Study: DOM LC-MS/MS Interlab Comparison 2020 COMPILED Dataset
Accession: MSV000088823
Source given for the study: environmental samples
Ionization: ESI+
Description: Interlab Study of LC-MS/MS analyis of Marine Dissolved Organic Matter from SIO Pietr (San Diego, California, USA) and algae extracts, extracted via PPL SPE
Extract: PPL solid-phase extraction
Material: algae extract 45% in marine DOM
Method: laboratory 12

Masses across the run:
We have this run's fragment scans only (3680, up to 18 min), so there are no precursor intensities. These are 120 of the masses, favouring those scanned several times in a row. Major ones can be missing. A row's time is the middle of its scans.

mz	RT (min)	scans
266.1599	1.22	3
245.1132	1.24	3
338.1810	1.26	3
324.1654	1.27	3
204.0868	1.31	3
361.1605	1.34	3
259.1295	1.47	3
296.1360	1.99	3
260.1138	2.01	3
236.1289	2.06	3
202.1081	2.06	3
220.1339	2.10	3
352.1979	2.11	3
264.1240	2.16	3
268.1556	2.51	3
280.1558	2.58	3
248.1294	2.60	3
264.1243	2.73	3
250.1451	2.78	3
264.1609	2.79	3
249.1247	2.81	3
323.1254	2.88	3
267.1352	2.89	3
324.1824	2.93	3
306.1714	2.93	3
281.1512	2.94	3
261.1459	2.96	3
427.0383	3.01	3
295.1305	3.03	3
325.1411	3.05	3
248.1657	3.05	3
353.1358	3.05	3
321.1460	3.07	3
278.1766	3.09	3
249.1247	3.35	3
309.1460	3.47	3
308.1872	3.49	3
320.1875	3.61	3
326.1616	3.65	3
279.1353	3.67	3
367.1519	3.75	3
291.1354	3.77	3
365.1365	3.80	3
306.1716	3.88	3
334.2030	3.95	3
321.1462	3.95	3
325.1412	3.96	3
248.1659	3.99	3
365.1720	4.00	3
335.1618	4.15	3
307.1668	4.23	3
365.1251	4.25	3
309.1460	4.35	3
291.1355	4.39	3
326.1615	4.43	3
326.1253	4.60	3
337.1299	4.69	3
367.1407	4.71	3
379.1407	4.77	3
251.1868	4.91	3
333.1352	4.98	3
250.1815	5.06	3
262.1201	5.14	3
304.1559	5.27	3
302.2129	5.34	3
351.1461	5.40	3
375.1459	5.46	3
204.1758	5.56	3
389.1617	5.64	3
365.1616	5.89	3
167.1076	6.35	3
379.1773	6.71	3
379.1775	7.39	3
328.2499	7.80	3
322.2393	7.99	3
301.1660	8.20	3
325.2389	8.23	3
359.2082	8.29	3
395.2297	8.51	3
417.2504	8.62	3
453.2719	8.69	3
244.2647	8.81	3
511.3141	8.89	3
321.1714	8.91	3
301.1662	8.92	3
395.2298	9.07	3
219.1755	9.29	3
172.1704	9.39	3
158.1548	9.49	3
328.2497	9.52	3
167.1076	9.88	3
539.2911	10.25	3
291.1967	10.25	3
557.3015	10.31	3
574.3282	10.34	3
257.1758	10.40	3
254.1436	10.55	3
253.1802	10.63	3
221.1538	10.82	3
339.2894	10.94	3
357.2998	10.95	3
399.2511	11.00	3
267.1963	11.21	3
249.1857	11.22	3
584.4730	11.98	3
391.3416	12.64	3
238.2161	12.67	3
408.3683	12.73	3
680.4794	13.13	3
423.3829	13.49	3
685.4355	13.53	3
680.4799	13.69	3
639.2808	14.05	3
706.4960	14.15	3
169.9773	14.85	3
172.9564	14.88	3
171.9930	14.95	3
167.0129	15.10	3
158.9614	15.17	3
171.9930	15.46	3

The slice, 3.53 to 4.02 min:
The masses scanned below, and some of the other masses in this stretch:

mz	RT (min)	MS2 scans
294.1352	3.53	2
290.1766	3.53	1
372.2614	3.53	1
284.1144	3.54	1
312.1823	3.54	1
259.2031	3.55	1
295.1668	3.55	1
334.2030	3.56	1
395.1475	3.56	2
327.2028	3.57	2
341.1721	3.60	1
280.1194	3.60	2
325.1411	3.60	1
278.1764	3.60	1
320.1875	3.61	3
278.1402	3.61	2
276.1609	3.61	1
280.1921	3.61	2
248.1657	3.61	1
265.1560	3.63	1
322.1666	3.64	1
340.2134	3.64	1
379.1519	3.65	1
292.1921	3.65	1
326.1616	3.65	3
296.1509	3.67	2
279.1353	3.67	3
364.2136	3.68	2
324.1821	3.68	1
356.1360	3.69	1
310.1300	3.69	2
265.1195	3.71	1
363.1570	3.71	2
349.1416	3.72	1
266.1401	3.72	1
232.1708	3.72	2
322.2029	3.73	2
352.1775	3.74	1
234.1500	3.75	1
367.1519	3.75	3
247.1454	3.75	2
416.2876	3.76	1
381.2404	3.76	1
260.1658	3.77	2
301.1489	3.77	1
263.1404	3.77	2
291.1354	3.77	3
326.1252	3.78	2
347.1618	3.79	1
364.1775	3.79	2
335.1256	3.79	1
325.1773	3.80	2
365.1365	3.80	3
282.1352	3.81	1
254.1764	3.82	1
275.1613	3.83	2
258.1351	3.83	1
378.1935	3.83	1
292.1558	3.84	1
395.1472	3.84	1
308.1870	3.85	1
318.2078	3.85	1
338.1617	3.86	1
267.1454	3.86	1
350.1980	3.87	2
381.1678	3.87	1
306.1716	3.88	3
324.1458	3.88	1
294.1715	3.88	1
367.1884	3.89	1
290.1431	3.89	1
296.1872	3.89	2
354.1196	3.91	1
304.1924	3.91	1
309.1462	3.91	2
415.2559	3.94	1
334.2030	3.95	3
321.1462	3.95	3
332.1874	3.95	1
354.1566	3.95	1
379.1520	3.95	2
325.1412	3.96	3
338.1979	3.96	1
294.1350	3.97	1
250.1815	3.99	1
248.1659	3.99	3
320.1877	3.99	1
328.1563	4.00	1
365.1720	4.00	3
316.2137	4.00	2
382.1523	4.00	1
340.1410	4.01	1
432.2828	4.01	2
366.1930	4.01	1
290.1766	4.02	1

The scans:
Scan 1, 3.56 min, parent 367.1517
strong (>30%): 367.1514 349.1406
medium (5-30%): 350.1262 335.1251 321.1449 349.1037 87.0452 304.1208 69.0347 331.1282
Tentative composition C17H23N2O7+. Confidence 0.79.
Peak formulas, by exact mass: 69.0347 C4H5O+; 87.0452 C4H7O2+; 304.1208 C16H18NO5+ loss of CH5NO2; 321.1449 C16H21N2O5+ loss of CH2O2; 335.1251 C16H19N2O6+ loss of CH4O; 349.1406 C17H21N2O6+ loss of H2O; 350.1262 C17H20NO7+ loss of NH3; 367.1514 C17H23N2O7+ (precursor)

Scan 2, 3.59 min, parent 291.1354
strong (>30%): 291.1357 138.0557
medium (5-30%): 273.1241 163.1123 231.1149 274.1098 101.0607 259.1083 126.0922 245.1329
Composition C15H19N2O4+; not identified further. Confidence 0.99.
Peak formulas, by exact mass: 101.0607 C5H9O2+; 126.0922 C7H12NO+; 138.0557 C7H8NO2+; 163.1123 C11H15O+; 231.1149 C13H15N2O2+ loss of C2H4O2; 259.1083 C14H15N2O3+ loss of CH4O; 273.1241 C15H17N2O3+ loss of H2O; 274.1098 C15H16NO4+ loss of NH3; 291.1357 C15H19N2O4+ (precursor)

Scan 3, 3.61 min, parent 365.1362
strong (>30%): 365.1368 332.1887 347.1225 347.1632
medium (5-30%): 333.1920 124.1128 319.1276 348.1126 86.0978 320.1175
Tentative composition C17H21N2O7+.

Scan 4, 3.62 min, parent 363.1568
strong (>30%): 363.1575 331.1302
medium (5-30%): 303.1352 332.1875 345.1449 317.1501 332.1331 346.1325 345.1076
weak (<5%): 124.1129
Likely formula C18H22N2O6 ([M+H]+, ion C18H23N2O6+). This scan alone may not settle the call. Confidence 0.74.
Peak formulas, by exact mass: 124.1129 C8H14N+; 303.1352 C16H19N2O4+ loss of C2H4O2; 317.1501 C17H21N2O4+ loss of CH2O2; 331.1302 C17H19N2O5+ loss of CH4O; 345.1449 C18H21N2O5+ loss of H2O; 346.1325 C18H20NO6+ loss of NH3; 363.1575 C18H23N2O6+ (precursor)

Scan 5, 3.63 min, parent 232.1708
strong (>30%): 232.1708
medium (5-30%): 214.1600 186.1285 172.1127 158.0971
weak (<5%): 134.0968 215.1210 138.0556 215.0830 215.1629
Likely formula C15H21NO ([M+H]+, ion C15H22NO+). Confidence 0.78.
Peak formulas, by exact mass: 134.0968 C9H12N+ loss of C6H10O; 158.0971 C11H12N+ loss of C4H10O; 172.1127 C12H14N+ loss of C3H8O; 186.1285 C13H16N+ loss of C2H6O; 214.1600 C15H20N+ loss of H2O; 232.1708 C15H22NO+ (precursor)

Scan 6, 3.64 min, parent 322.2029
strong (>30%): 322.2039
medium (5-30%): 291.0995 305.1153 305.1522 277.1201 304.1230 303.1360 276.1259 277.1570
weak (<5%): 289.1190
Tentative composition C18H28NO4+.

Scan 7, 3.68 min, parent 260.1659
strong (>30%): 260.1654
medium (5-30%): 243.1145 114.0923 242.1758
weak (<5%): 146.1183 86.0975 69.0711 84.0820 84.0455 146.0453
Tentative composition C16H22NO2+. Confidence 0.84.
Peak formulas, by exact mass: 69.0711 C5H9+; 84.0455 C4H6NO+; 84.0820 C5H10N+; 86.0975 C5H12N+; 114.0923 C6H12NO+; 146.1183 C7H16NO2+; 260.1654 C16H22NO2+ (precursor)

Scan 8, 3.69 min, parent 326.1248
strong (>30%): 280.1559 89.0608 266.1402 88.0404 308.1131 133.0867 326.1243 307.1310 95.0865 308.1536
Likely formula C15H19NO7 ([M+H]+, ion C15H20NO7+). Confidence 0.82.
Peak formulas, by exact mass: 88.0404 C3H6NO2+; 89.0608 C4H9O2+; 95.0865 C7H11+; 308.1131 C15H18NO6+ loss of H2O; 326.1243 C15H20NO7+ (precursor)

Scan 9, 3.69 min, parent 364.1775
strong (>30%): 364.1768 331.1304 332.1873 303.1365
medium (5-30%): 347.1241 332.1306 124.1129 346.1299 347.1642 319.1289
Tentative composition C19H26NO6+.

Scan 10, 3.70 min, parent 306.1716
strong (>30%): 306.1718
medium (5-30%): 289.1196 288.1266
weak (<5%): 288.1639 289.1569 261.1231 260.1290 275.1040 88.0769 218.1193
Tentative composition C17H24NO4+.

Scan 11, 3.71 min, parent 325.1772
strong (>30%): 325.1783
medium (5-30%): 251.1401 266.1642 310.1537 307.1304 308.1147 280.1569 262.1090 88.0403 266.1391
Composition C16H25N2O5+; not identified further. This scan alone may not settle the call. Confidence 0.96.
Peak formulas, by exact mass: 88.0403 C3H6NO2+; 251.1401 C13H19N2O3+ loss of C3H6O2; 262.1090 C14H16NO4+; 266.1391 C14H20NO4+ loss of C2H5NO; 266.1642 C14H22N2O3+•; 280.1569 C15H22NO4+ loss of CH3NO; 310.1537 C15H22N2O5+•; 325.1783 C16H25N2O5+ (precursor)

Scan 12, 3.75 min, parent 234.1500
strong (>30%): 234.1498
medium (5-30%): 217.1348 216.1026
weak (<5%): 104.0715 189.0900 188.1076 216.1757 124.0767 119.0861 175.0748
Tentative composition C14H20NO2+. Confidence 0.88.
Peak formulas, by exact mass: 104.0715 C4H10NO2+; 119.0861 C9H11+; 124.0767 C7H10NO+; 188.1076 C12H14NO+ loss of C2H6O; 234.1498 C14H20NO2+ (precursor)

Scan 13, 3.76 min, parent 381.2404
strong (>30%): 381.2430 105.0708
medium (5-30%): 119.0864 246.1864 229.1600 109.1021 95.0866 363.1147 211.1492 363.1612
Fragments with one fitting formula: 119.0864 C9H11+, 109.1021 C8H13+, 105.0708 C8H9+, 95.0866 C7H11+. Formula candidates: C20H33N2O5+ 0.25. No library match.

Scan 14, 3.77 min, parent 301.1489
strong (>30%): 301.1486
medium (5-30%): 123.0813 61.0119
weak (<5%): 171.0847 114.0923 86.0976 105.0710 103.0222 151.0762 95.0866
Fragments with one fitting formula: 114.0923 C6H12NO+, 105.0710 C8H9+, 95.0866 C7H11+, 86.0976 C5H12N+. Often a marker: 86.0976 (leucine or isoleucine immonium); isomers are possible. No formula scored well. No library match.

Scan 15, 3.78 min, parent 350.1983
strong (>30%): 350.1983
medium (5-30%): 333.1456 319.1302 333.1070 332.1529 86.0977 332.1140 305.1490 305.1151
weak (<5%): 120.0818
Tentative composition C19H28NO5+. This scan alone may not settle the call.

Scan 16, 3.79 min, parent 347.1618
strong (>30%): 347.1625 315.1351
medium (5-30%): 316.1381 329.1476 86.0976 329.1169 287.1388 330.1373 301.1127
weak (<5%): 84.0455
Likely formula C18H22N2O5 ([M+H]+, ion C18H23N2O5+). Confidence 0.87.
Peak formulas, by exact mass: 84.0455 C4H6NO+; 86.0976 C5H12N+; 315.1351 C17H19N2O4+ loss of CH4O; 330.1373 C18H20NO5+ loss of NH3; 347.1625 C18H23N2O5+ (precursor)

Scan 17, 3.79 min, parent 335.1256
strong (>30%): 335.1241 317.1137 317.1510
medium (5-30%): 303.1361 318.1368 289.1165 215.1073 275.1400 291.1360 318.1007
Tentative composition C16H19N2O6+. This scan alone may not settle the call. Confidence 0.85.
Peak formulas, by exact mass: 215.1073 C14H15O2+; 291.1360 C15H19N2O4+ loss of CO2; 317.1137 C16H17N2O5+ loss of H2O; 318.1007 C16H16NO6+ loss of NH3; 335.1241 C16H19N2O6+ (precursor)

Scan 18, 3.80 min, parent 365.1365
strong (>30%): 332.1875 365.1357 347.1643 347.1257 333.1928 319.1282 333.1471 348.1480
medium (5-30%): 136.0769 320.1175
Neutral losses: H2O to 347.1257. Fragments with one fitting formula: 136.0769 C8H10NO+. Often a marker: 136.0769 (tyrosine immonium); isomers are possible. No formula scored well. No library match.

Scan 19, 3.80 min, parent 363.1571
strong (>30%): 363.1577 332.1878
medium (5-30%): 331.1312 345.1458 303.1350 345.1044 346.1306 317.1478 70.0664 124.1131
Tentative composition C18H23N2O6+. This scan alone may not settle the call. Confidence 0.78.
Peak formulas, by exact mass: 70.0664 C4H8N+; 124.1131 C8H14N+; 303.1350 C16H19N2O4+ loss of C2H4O2; 331.1312 C17H19N2O5+ loss of CH4O; 345.1458 C18H21N2O5+ loss of H2O; 346.1306 C18H20NO6+ loss of NH3; 363.1577 C18H23N2O6+ (precursor)

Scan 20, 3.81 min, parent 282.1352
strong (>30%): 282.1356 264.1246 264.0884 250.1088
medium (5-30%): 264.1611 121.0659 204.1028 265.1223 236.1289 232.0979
Likely formula C14H19NO5 ([M+H]+, ion C14H20NO5+). Confidence 0.78.
Peak formulas, by exact mass: 121.0659 C8H9O+; 204.1028 C12H14NO2+ loss of C2H6O3; 232.0979 C13H14NO3+; 236.1289 C13H18NO3+ loss of CH2O2; 250.1088 C13H16NO4+ loss of CH4O; 264.1246 C14H18NO4+ loss of H2O; 282.1356 C14H20NO5+ (precursor)

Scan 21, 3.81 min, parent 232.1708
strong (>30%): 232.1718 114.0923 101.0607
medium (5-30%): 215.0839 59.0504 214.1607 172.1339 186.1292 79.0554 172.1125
Tentative composition C15H22NO+. Confidence 0.84.
Peak formulas, by exact mass: 59.0504 C3H7O+; 79.0554 C6H7+; 114.0923 C6H12NO+; 172.1125 C12H14N+ loss of C3H8O; 186.1292 C13H16N+ loss of C2H6O; 214.1607 C15H20N+ loss of H2O; 232.1718 C15H22NO+ (precursor)

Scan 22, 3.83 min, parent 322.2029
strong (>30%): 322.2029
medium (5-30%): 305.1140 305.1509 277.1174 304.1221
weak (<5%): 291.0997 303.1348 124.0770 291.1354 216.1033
Tentative composition C18H28NO4+.

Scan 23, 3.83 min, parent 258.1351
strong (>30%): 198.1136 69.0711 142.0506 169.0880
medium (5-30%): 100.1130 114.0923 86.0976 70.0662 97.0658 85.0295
Likely formula C12H19NO5 ([M+H]+, ion C12H20NO5+). Confidence 0.72.
Peak formulas, by exact mass: 69.0711 C5H9+; 70.0662 C4H8N+; 85.0295 C4H5O2+; 86.0976 C5H12N+; 97.0658 C6H9O+; 100.1130 C6H14N+; 114.0923 C6H12NO+; 142.0506 C6H8NO3+; 198.1136 C10H16NO3+ loss of C2H4O2

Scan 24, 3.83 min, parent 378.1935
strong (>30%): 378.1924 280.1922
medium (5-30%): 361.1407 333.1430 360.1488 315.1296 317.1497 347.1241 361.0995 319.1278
Reads as calcium adduct ion (CaC17H33NO4Na+). Confidence 0.52.

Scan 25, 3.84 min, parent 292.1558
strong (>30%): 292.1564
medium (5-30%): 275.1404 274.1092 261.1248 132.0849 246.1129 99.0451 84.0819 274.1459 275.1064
Tentative composition C16H22NO4+.

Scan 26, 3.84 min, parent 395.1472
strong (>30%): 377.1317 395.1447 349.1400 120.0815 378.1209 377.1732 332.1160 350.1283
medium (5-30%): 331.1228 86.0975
Neutral losses: NH3 to 378.1209. Fragments with one fitting formula: 120.0815 C8H10N+, 86.0975 C5H12N+. Often a marker: 120.0815 (phenylalanine immonium), 86.0975 (leucine or isoleucine immonium); isomers are possible. No formula scored well. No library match.

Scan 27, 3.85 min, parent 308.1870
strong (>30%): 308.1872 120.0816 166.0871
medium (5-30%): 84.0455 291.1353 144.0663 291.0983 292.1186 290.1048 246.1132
Likely formula C17H25NO4 ([M+H]+, ion C17H26NO4+). Confidence 0.81.
Peak formulas, by exact mass: 84.0455 C4H6NO+; 120.0816 C8H10N+; 144.0663 C6H10NO3+; 166.0871 C9H12NO2+; 246.1132 C14H16NO3+; 308.1872 C17H26NO4+ (precursor)

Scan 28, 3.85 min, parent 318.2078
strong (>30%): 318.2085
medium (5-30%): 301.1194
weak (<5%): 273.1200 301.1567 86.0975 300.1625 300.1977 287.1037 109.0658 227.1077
Tentative composition C19H28NO3+. Confidence 0.51.
Peak formulas, by exact mass: 86.0975 C5H12N+; 109.0658 C7H9O+; 300.1977 C19H26NO2+ loss of H2O; 318.2085 C19H28NO3+ (precursor)

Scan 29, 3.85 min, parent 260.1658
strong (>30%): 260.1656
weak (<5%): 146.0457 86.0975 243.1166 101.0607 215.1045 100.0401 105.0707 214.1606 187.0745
Composition C16H22NO2+; not identified further. Confidence 1.00.
Peak formulas, by exact mass: 86.0975 C5H12N+; 100.0401 C4H6NO2+; 101.0607 C5H9O2+; 105.0707 C8H9+; 214.1606 C15H20N+ loss of CH2O2; 260.1656 C16H22NO2+ (precursor)

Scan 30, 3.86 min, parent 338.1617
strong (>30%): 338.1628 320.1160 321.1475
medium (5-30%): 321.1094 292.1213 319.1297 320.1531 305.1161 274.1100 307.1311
Tentative composition C17H24NO6+.

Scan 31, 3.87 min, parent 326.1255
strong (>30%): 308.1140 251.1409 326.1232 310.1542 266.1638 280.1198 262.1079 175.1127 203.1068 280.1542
Tentative composition C15H20NO7+. This scan alone may not settle the call. Confidence 0.72.
Peak formulas, by exact mass: 175.1127 C12H15O+; 203.1068 C13H15O2+; 262.1079 C14H16NO4+ loss of CH2O2 + H2O; 280.1198 C14H18NO5+ loss of CH2O2; 308.1140 C15H18NO6+ loss of H2O; 326.1232 C15H20NO7+ (precursor)

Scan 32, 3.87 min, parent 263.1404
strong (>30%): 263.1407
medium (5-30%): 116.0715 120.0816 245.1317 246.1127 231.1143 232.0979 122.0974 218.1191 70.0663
Likely formula C14H18N2O3 ([M+H]+, ion C14H19N2O3+). Confidence 0.81.
Peak formulas, by exact mass: 70.0663 C4H8N+; 116.0715 C5H10NO2+; 120.0816 C8H10N+; 122.0974 C8H12N+; 218.1191 C13H16NO2+ loss of CH3NO; 231.1143 C13H15N2O2+ loss of CH4O; 232.0979 C13H14NO3+ loss of CH5N; 246.1127 C14H16NO3+ loss of NH3; 263.1407 C14H19N2O3+ (precursor)

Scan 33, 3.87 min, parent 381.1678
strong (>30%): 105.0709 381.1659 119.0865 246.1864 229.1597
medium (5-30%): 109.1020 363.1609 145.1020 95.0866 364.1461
Formula candidates: C18H25N2O7+ 0.51. If right, neutral C18H24N2O7, [M+H]+. If C18H25N2O7+: assigned product ions: 246.1864 C16H24NO+, 229.1597 C16H21O+, 145.1020 C11H13+, 119.0865 C9H11+, 109.1020 C8H13+, 105.0709 C8H9+, 95.0866 C7H11+. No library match.

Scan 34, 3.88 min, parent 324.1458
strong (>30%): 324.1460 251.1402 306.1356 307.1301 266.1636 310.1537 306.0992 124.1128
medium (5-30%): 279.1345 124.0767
Tentative composition C16H22NO6+. This scan alone may not settle the call. Confidence 0.71.
Peak formulas, by exact mass: 124.0767 C7H10NO+; 124.1128 C8H14N+; 306.1356 C16H20NO5+ loss of H2O; 324.1460 C16H22NO6+ (precursor)

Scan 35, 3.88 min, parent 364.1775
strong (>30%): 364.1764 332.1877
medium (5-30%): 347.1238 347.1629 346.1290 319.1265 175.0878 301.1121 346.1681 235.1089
Reads as calcium adduct ion (CaC16H31NO4Na+). Confidence 0.64.

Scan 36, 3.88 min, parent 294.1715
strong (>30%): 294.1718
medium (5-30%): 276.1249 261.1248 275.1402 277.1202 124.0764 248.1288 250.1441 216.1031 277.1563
Tentative composition C16H24NO4+. This scan alone may not settle the call.

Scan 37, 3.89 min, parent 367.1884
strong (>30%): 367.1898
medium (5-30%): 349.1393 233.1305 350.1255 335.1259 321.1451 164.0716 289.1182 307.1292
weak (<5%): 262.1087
Tentative composition C18H27N2O6+. Another ion of the same compound would help confirm this. Confidence 0.74.
Peak formulas, by exact mass: 164.0716 C9H10NO2+; 233.1305 C13H17N2O2+; 262.1087 C14H16NO4+; 307.1292 C15H19N2O5+ loss of C3H8O; 321.1451 C16H21N2O5+ loss of C2H6O; 367.1898 C18H27N2O6+ (precursor)

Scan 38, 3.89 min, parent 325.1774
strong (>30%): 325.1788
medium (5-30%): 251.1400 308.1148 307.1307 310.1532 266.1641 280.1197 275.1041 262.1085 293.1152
Tentative composition C16H25N2O5+. Confidence 0.69.
Peak formulas, by exact mass: 251.1400 C13H19N2O3+ loss of C3H6O2; 262.1085 C14H16NO4+; 266.1641 C14H22N2O3+•; 280.1197 C14H18NO5+ loss of C2H7N; 310.1532 C15H22N2O5+•; 325.1788 C16H25N2O5+ (precursor)

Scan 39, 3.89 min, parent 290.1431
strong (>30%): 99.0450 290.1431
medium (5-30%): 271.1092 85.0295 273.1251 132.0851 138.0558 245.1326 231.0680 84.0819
Tentative composition C13H24NO4S+. This scan alone may not settle the call. Confidence 0.84.
Peak formulas, by exact mass: 84.0819 C5H10N+; 85.0295 C4H5O2+; 99.0450 C5H7O2+; 132.0851 C6H14NS+; 138.0558 C7H8NO2+; 290.1431 C13H24NO4S+ (precursor)

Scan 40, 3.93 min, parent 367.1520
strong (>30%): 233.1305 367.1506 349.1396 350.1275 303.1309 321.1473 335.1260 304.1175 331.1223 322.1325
Likely formula C17H22N2O7 ([M+H]+, ion C17H23N2O7+). Confidence 0.83.
Peak formulas, by exact mass: 233.1305 C13H17N2O2+; 321.1473 C16H21N2O5+ loss of CH2O2; 335.1260 C16H19N2O6+ loss of CH4O; 349.1396 C17H21N2O6+ loss of H2O; 350.1275 C17H20NO7+ loss of NH3; 367.1506 C17H23N2O7+ (precursor)

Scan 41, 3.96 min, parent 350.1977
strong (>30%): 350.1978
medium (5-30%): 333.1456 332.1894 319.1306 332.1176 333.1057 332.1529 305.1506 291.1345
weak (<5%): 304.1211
Tentative composition C19H28NO5+. This scan alone may not settle the call.

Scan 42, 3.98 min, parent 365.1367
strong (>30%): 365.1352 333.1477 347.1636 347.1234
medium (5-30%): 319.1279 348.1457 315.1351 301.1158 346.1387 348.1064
Likely metal adduct ion. Confidence 0.54.

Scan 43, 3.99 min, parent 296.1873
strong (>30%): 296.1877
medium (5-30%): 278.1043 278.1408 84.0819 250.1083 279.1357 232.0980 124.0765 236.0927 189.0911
Tentative composition C16H26NO4+. Confidence 0.81.
Peak formulas, by exact mass: 84.0819 C5H10N+; 124.0765 C7H10NO+; 296.1877 C16H26NO4+ (precursor)

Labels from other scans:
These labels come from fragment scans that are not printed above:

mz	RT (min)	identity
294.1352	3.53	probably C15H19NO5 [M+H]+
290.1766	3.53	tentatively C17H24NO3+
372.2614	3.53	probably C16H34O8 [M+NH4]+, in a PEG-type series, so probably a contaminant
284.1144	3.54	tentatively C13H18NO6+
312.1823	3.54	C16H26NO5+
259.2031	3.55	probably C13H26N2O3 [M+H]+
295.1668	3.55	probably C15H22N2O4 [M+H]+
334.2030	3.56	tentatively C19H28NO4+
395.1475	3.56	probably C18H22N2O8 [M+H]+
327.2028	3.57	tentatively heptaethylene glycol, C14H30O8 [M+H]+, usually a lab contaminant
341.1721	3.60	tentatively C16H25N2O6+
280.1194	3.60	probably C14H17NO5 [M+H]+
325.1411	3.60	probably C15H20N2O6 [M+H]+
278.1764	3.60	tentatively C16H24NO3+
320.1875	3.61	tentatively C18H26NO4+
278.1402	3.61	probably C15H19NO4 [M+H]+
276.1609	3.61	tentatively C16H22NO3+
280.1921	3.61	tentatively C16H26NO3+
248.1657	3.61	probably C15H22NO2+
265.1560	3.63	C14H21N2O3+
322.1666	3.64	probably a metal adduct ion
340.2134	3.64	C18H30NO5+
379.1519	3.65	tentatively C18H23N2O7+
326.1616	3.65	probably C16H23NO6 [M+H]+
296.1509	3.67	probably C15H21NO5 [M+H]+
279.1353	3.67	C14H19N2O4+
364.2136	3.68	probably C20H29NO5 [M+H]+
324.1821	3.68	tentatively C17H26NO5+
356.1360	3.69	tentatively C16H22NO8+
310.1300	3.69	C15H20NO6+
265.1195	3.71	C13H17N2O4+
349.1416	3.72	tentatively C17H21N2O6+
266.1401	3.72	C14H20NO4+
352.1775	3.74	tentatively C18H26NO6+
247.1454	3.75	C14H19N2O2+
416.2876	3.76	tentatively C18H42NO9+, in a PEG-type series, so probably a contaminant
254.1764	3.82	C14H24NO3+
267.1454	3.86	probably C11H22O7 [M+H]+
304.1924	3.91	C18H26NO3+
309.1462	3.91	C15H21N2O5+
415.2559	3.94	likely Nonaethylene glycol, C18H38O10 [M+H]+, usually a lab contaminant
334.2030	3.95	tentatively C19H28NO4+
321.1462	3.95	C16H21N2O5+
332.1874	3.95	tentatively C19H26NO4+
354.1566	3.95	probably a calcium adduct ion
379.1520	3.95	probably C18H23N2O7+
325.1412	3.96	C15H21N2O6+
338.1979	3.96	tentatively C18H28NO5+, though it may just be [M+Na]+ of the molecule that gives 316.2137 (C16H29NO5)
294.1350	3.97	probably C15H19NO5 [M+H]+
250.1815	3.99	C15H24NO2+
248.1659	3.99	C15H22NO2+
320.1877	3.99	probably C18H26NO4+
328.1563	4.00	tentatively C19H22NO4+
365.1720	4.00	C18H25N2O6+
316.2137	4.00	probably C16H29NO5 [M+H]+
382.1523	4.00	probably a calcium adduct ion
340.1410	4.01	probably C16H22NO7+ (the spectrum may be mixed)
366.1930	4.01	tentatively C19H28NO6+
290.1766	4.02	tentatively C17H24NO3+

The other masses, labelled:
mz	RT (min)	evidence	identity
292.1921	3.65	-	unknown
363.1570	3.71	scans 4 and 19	probably C18H22N2O6 [M+H]+
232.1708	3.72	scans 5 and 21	probably C15H21NO [M+H]+
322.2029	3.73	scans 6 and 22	tentatively C18H28NO4+
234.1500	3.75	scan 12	tentatively C14H20NO2+
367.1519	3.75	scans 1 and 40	probably C17H22N2O7 [M+H]+
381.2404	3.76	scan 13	unknown
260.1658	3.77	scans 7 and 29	tentatively C16H22NO2+
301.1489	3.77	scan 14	unknown
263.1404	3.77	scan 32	probably C14H18N2O3 [M+H]+
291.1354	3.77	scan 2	C15H19N2O4+
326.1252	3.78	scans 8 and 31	probably C15H19NO7 [M+H]+
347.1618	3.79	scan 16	probably C18H22N2O5 [M+H]+
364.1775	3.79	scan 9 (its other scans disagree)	tentatively C19H26NO6+
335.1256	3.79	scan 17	tentatively C16H19N2O6+
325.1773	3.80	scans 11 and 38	probably C16H25N2O5+
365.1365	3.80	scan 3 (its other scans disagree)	tentatively C17H21N2O7+
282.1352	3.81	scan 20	probably C14H19NO5 [M+H]+
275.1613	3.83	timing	probably [M+NH4]+ of the molecule that gives 258.1351 (C12H19NO5)
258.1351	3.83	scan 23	probably C12H19NO5 [M+H]+
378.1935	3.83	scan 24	probably a calcium adduct ion
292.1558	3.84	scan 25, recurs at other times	tentatively C16H22NO4+ (perhaps background, or a peak's tail)
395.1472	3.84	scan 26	unknown
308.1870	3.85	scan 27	probably C17H25NO4 [M+H]+
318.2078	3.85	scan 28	tentatively C19H28NO3+
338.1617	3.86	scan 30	tentatively C17H24NO6+
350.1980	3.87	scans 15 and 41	tentatively C19H28NO5+
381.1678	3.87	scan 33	unknown
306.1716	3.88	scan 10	tentatively C17H24NO4+
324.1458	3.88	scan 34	tentatively C16H22NO6+
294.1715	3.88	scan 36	tentatively C16H24NO4+
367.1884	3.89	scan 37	tentatively C18H27N2O6+
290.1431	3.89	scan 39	tentatively C13H24NO4S+
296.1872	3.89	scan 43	tentatively C16H26NO4+
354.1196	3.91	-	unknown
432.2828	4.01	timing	probably [M+NH4]+ of the molecule that gives 415.2559 (likely Nonaethylene glycol), usually a lab contaminant

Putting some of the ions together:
- At 3.83 min, 2 masses probably come from one molecule, C12H19NO5: 258.1351 [M+H]+ and 275.1613 [M+NH4]+.
- At 3.94 min, 2 masses probably come from one molecule, likely Nonaethylene glycol (C18H38O10), usually a lab contaminant: 415.2559 [M+H]+ and 432.2828 [M+NH4]+.